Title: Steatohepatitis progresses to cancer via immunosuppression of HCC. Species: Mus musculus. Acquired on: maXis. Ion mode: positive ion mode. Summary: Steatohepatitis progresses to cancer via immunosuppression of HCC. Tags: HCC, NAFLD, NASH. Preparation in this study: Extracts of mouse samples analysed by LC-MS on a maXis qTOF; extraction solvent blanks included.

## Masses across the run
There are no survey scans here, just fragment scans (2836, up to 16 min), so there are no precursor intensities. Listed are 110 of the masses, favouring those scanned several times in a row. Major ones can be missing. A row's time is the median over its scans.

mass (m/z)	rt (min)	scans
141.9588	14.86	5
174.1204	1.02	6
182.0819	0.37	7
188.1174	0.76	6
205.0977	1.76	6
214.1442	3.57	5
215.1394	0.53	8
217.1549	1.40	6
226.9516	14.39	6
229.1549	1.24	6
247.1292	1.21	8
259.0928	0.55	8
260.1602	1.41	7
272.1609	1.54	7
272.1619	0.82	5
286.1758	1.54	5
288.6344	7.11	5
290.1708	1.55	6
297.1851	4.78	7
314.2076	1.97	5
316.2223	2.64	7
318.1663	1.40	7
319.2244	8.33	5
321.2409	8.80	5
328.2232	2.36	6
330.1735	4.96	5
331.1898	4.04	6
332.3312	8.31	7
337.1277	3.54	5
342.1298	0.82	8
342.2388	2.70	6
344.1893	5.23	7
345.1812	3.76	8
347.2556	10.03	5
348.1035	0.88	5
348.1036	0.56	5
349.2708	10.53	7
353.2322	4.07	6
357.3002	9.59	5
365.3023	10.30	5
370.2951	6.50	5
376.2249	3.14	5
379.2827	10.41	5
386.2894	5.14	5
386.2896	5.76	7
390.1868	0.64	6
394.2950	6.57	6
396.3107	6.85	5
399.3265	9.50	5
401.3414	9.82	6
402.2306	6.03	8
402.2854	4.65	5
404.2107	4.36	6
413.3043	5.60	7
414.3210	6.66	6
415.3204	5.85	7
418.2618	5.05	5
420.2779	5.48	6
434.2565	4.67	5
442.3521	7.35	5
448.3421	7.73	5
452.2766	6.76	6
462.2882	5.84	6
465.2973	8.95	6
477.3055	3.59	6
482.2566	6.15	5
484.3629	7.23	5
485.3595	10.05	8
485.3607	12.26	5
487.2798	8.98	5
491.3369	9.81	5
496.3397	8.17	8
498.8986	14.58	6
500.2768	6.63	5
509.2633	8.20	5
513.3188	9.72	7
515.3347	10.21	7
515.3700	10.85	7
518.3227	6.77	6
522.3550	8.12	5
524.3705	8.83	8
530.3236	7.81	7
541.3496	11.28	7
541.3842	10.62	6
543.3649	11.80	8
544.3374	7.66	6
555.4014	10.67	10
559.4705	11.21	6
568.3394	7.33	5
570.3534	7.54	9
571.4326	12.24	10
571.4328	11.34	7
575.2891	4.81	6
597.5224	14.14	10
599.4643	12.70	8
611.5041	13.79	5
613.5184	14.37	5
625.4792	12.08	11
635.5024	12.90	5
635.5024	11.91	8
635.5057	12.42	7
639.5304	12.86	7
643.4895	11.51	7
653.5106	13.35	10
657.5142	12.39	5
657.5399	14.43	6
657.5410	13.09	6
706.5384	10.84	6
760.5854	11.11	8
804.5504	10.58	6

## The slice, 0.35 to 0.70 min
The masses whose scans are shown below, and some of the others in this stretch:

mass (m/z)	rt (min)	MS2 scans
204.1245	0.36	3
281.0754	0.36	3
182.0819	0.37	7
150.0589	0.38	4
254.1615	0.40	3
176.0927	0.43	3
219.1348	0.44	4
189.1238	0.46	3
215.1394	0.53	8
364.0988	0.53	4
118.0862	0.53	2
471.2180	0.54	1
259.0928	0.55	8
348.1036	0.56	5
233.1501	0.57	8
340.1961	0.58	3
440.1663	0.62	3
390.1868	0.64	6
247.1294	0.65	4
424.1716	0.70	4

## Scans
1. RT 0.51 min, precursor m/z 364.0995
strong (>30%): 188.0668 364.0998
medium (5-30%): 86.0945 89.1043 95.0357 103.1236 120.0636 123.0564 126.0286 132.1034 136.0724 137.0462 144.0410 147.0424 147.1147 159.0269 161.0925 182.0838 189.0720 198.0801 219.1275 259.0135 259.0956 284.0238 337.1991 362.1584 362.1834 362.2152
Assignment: Tentative composition C12H18N3O10+. A better scan would help confirm this.
Structure candidates for C12H17N3O10 [M+H]+, most likely first: O=C(O)C1OC(OCCn2c([N+](=O)[O-])cnc2CO)C(O)C(O)C1O: 0.13; something else: 0.87
Assigned peaks: 364.0998 C12H18N3O10+ (precursor); 188.0668 C6H10N3O4+; 161.0925 C6H13N2O3+; 144.0410 C4H6N3O3+; 136.0724 C3H10N3O3+

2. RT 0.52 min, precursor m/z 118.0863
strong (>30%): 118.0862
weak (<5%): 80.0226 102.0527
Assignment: Tentative composition C5H12NO2+.

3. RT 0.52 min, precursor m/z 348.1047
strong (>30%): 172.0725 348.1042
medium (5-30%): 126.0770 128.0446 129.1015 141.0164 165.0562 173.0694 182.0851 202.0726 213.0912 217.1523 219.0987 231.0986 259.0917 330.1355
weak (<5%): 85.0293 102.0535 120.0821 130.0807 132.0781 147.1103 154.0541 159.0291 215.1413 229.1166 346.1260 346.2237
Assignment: Tentatively Cc1ncc([N+](=O)[O-])n1CCOC1OC(C(=O)O)C(O)C(O)C1O or a related isomer (C12H17N3O9, [M+H]+). Likely class: Organooxygen compounds. A better scan would help confirm this.
Assigned peaks: 348.1042 C12H18N3O9+ (precursor); 259.0917 C10H15N2O6+; 231.0986 C9H15N2O5+; 219.0987 C8H15N2O5+; 202.0726 C11H10N2O2+•; 159.0291 C6H7O5+; 141.0164 C4H3N3O3+•; 129.1015 C6H13N2O+; 128.0446 C4H6N3O2+; 85.0293 C4H5O2+

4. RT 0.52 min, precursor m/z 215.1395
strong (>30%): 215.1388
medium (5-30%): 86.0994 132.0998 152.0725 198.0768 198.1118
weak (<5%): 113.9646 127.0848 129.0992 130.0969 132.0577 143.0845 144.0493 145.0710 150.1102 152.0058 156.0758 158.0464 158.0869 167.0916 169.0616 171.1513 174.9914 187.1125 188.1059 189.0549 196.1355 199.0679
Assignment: Tentative composition C10H19N2O3+. A better scan would help confirm this.

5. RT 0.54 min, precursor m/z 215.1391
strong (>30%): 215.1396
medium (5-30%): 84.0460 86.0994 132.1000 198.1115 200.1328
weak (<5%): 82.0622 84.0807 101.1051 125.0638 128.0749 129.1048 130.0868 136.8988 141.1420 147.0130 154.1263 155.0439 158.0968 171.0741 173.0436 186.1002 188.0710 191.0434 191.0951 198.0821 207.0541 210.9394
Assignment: Tentative composition C10H19N2O3+.

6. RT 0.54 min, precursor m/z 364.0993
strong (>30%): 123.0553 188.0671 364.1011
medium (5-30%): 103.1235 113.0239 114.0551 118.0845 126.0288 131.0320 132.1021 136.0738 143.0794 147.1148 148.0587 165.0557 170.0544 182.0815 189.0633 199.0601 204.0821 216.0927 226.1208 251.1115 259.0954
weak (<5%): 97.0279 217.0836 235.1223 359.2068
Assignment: Mass differences fit C6H8O6 to 188.0671. Low-mass fragments fit 132.1021 C6H14NO2+, 123.0553 C6H7N2O+, 114.0551 C5H8NO2+, 113.0239 C5H5O3+, 103.1235 C5H15N2+.

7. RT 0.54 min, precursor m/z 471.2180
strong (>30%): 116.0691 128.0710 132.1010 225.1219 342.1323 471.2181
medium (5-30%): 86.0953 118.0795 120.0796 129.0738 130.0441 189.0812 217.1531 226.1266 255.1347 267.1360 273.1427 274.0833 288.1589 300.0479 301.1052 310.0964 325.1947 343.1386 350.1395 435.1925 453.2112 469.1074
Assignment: Tentative composition C18H35N2O12+. A better scan would help confirm this.

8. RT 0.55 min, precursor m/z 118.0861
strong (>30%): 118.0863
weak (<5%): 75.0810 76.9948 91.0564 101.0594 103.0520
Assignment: The ion is C5H12NO2+.

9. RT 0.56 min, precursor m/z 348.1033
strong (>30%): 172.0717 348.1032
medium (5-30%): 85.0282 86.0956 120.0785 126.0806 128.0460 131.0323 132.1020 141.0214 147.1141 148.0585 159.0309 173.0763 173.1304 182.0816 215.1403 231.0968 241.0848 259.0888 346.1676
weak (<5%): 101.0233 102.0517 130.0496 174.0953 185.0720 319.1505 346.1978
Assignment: Likely formula C12H17N3O9 ([M+H]+, ion C12H18N3O9+).
Structure candidates for C12H17N3O9 [M+H]+, most likely first: Cc1ncc([N+](=O)[O-])n1CCOC1OC(C(=O)O)C(O)C(O)C1O: 0.38; Cc1nc([N+](=O)[O-])cn1CCOC1OC(C(=O)O)C(O)C(O)C1O (in silico): 0.05; something else: 0.57
Assigned peaks: 348.1032 C12H18N3O9+ (precursor); 231.0968 C9H15N2O5+; 182.0816 C9H12NO3+; 172.0717 C6H10N3O3+; 159.0309 C9H5NO2+•; 132.1020 C6H14NO2+; 128.0460 C4H6N3O2+; 101.0233 C4H5O3+; 86.0956 C5H12N+; 85.0282 C4H5O2+

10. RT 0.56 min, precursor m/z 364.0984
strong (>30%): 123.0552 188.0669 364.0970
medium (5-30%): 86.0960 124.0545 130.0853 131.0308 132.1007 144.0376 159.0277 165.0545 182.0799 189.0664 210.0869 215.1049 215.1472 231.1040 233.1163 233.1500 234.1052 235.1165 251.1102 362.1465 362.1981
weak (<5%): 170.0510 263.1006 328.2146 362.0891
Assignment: Likely formula C12H17N3O10 ([M+H]+, ion C12H18N3O10+). Likely class: Organooxygen compounds. A better scan would help confirm this.
Structure candidates for C12H17N3O10 [M+H]+, most likely first: O=C(O)C1OC(OCCn2c([N+](=O)[O-])cnc2CO)C(O)C(O)C1O: 0.19; O=C(O)C1OC(OCc2ncc([N+](=O)[O-])n2CCO)C(O)C(O)C1O (in silico): 0.03; something else: 0.78
Assigned peaks: 364.0970 C12H18N3O10+ (precursor); 210.0869 C9H12N3O3+; 189.0664 C10H9N2O2+; 188.0669 C6H10N3O4+; 165.0545 C9H9O3+; 130.0853 C6H12NO2+; 123.0552 C6H7N2O+; 86.0960 C5H12N+

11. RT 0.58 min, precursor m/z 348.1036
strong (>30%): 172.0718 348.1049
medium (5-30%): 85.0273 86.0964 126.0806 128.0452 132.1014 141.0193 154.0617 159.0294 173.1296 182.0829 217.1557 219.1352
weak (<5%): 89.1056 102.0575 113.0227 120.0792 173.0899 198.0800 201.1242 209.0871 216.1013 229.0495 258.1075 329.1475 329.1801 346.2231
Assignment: Likely formula C12H17N3O9 ([M+H]+, ion C12H18N3O9+).
Structure candidates for C12H17N3O9 [M+H]+, most likely first: Cc1ncc([N+](=O)[O-])n1CCOC1OC(C(=O)O)C(O)C(O)C1O: 0.38; Cc1nc([N+](=O)[O-])cn1CCOC1OC(C(=O)O)C(O)C(O)C1O (in silico): 0.06; CCn1c([N+](=O)[O-])cnc1COC1OC(C(=O)O)C(O)C(O)C1O: 0.05; something else: 0.51
Assigned peaks: 348.1049 C12H18N3O9+ (precursor); 258.1075 C10H16N3O5+; 201.1242 C9H17N2O3+; 172.0718 C6H10N3O3+; 159.0294 C6H7O5+; 154.0617 C6H8N3O2+; 132.1014 C6H14NO2+; 128.0452 C4H6N3O2+; 113.0227 C5H5O3+; 86.0964 C5H12N+

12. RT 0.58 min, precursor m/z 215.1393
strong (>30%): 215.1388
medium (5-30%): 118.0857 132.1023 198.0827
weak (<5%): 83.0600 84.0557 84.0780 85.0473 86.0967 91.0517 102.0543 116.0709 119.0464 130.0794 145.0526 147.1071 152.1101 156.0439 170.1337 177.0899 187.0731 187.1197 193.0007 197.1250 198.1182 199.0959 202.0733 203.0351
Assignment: Tentative composition C10H19N2O3+.

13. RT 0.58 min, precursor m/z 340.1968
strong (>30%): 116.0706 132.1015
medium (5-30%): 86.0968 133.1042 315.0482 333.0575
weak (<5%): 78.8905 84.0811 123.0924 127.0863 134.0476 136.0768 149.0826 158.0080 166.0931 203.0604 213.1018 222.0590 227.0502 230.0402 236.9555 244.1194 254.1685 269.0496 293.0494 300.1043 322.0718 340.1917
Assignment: Tentative formulas, best first: C14H30NO8+, score 0.30. Low-mass fragments fit 116.0706 C5H10NO2+, 86.0968 C5H12N+.

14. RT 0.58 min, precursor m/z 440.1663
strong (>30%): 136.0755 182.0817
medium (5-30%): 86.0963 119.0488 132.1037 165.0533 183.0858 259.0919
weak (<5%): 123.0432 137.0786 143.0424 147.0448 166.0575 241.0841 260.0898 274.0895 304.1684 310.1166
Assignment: Tentatively Glu-Glu-Tyr, NC(CCC(=O)O)C(=O)NC(CCC(=O)O)C(=O)NC(Cc1ccc(O)cc1)C(=O)O or a related isomer (C19H25N3O9, [M+H]+).
Structure candidates for C19H25N3O9 [M+H]+, most likely first: Glu-Glu-Tyr, NC(CCC(=O)O)C(=O)NC(CCC(=O)O)C(=O)NC(Cc1ccc(O)cc1)C(=O)O: 0.41; Glu-Tyr-Glu, NC(CCC(=O)O)C(=O)NC(Cc1ccc(O)cc1)C(=O)NC(CCC(=O)O)C(=O)O: 0.03; something else: 0.56
Assigned peaks: 259.0919 C10H15N2O6+; 182.0817 C9H12NO3+; 165.0533 C7H7N3O2+•; 147.0448 C9H7O2+; 136.0755 C8H10NO+; 123.0432 C7H7O2+; 119.0488 C8H7O+; 86.0963 C5H12N+

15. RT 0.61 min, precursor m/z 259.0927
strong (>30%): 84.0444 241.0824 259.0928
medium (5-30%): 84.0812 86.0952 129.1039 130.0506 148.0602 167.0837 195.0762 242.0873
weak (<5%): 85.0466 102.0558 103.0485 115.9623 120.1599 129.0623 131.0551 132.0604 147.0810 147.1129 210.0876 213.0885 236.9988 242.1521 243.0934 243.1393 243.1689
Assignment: Tentatively Glu-glu, NC(CCC(=O)O)C(=O)NC(CCC(=O)O)C(=O)O or a related isomer (C10H16N2O7, [M+H-H2O]+). Likely class: Carboxylic acids and derivatives.
Assigned peaks: 259.0928 C10H15N2O6+ (precursor); 241.0824 C10H13N2O5+; 195.0762 C9H11N2O3+; 148.0602 C5H10NO4+; 130.0506 C5H8NO3+; 102.0558 C4H8NO2+; 84.0812 C5H10N+; 84.0444 C4H6NO+

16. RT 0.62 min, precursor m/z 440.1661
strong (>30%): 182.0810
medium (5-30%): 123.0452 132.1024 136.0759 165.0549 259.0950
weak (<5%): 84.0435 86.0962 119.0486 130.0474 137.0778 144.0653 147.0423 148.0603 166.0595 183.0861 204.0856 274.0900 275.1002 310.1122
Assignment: Tentatively Glu-Glu-Tyr, NC(CCC(=O)O)C(=O)NC(CCC(=O)O)C(=O)NC(Cc1ccc(O)cc1)C(=O)O or a related isomer (C19H25N3O9, [M+H]+).
Structure candidates for C19H25N3O9 [M+H]+, most likely first: Glu-Glu-Tyr, NC(CCC(=O)O)C(=O)NC(CCC(=O)O)C(=O)NC(Cc1ccc(O)cc1)C(=O)O: 0.41; Glu-Tyr-Glu, NC(CCC(=O)O)C(=O)NC(Cc1ccc(O)cc1)C(=O)NC(CCC(=O)O)C(=O)O: 0.03; something else: 0.56
Assigned peaks: 182.0810 C9H12NO3+; 165.0549 C9H9O3+; 136.0759 C8H10NO+; 132.1024 C6H14NO2+; 86.0962 C5H12N+

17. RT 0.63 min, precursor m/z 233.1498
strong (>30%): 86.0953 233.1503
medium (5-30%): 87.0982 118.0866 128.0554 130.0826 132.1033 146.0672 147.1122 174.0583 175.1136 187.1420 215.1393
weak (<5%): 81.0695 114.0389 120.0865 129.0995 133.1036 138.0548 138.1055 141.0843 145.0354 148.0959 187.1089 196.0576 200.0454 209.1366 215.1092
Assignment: Likely formula C10H20N2O4 ([M+H]+, ion C10H21N2O4+).

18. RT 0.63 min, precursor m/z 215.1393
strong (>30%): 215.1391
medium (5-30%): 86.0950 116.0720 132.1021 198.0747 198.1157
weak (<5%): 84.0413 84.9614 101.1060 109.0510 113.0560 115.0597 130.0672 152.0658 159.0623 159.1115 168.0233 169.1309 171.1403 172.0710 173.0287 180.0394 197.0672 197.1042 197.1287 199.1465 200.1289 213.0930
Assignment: Likely formula C10H18N2O3 ([M+H]+, ion C10H19N2O3+).

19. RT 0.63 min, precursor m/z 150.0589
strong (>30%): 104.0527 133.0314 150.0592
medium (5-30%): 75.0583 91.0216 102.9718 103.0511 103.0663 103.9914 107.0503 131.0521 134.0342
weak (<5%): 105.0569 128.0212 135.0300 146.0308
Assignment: Likely Methionine, CSCCC(N)C(=O)O (C5H11NO2S, [M+H]+). Likely class: Carboxylic acids and derivatives. A better scan would help confirm this.
Structure candidates for C5H11NO2S [M+H]+, most likely first: Methionine, CSCCC(N)C(=O)O: 0.79; something else: 0.21
Assigned peaks: 150.0592 C5H12NO2S+ (precursor); 133.0314 C5H9O2S+; 104.0527 C4H10NS+; 91.0216 C3H7OS+

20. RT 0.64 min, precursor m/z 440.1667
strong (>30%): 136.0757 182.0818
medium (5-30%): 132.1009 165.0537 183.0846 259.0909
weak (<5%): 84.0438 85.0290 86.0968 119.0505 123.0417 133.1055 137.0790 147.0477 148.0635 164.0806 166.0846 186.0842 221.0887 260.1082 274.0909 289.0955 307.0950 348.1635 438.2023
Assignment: Tentatively Glu-Glu-Tyr, NC(CCC(=O)O)C(=O)NC(CCC(=O)O)C(=O)NC(Cc1ccc(O)cc1)C(=O)O or a related isomer (C19H25N3O9, [M+H]+).
Structure candidates for C19H25N3O9 [M+H]+, most likely first: Glu-Glu-Tyr, NC(CCC(=O)O)C(=O)NC(CCC(=O)O)C(=O)NC(Cc1ccc(O)cc1)C(=O)O: 0.41; Glu-Tyr-Glu, NC(CCC(=O)O)C(=O)NC(Cc1ccc(O)cc1)C(=O)NC(CCC(=O)O)C(=O)O: 0.03; something else: 0.56
Assigned peaks: 182.0818 C9H12NO3+; 165.0537 C9H9O3+; 136.0757 C8H10NO+; 132.1009 C6H14NO2+

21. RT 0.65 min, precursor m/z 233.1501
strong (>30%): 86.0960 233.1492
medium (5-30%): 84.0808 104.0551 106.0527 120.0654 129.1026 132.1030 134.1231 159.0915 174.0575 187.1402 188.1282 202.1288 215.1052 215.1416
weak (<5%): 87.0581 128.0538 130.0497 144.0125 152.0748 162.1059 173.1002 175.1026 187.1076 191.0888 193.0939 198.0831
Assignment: Likely formula C10H20N2O4 ([M+H]+, ion C10H21N2O4+). Likely class: Carboxylic acids and derivatives.
Assigned peaks: 233.1492 C10H21N2O4+ (precursor); 188.1282 C9H18NO3+; 187.1076 C8H15N2O3+; 129.1026 C6H13N2O+; 120.0654 C4H10NO3+; 86.0960 C5H12N+; 84.0808 C5H10N+

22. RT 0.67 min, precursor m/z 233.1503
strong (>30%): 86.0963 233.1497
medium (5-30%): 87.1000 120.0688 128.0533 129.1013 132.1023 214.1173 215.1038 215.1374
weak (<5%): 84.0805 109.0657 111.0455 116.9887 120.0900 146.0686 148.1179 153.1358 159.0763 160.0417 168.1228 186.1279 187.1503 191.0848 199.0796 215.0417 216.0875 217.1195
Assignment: Tentative composition C10H21N2O4+. Likely class: Carboxylic acids and derivatives.
Assigned peaks: 233.1497 C10H21N2O4+ (precursor); 132.1023 C6H14NO2+; 129.1013 C6H13N2O+; 86.0963 C5H12N+

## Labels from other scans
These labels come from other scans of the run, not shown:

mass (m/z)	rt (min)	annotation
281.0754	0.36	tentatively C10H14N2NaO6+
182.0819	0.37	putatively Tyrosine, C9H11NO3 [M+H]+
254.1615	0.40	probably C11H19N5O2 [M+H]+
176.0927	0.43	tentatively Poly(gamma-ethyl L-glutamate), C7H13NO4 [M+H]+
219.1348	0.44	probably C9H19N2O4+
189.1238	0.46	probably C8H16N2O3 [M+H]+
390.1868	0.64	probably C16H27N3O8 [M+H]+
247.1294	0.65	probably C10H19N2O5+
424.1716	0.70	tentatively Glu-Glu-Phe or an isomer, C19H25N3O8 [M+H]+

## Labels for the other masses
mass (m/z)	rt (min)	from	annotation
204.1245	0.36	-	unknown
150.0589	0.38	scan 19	likely Methionine, C5H11NO2S [M+H]+
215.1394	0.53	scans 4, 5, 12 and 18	probably C10H18N2O3 [M+H]+
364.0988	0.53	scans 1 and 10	probably C12H17N3O10 [M+H]+
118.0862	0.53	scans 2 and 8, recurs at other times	tentatively C5H12NO2+ (perhaps background, or a peak's tail)
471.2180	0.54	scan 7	tentatively C18H35N2O12+
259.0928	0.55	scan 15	tentatively Glu-glu or an isomer, C10H16N2O7 [M+H-H2O]+
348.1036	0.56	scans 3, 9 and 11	tentatively Cc1ncc([N+](=O)[O-])n1CCOC1OC(C(=O)O)C(O)C(O)C1O or an isomer, C12H17N3O9 [M+H]+
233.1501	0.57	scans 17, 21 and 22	probably C10H20N2O4 [M+H]+
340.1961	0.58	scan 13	unknown
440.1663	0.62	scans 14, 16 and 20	tentatively Glu-Glu-Tyr or an isomer, C19H25N3O9 [M+H]+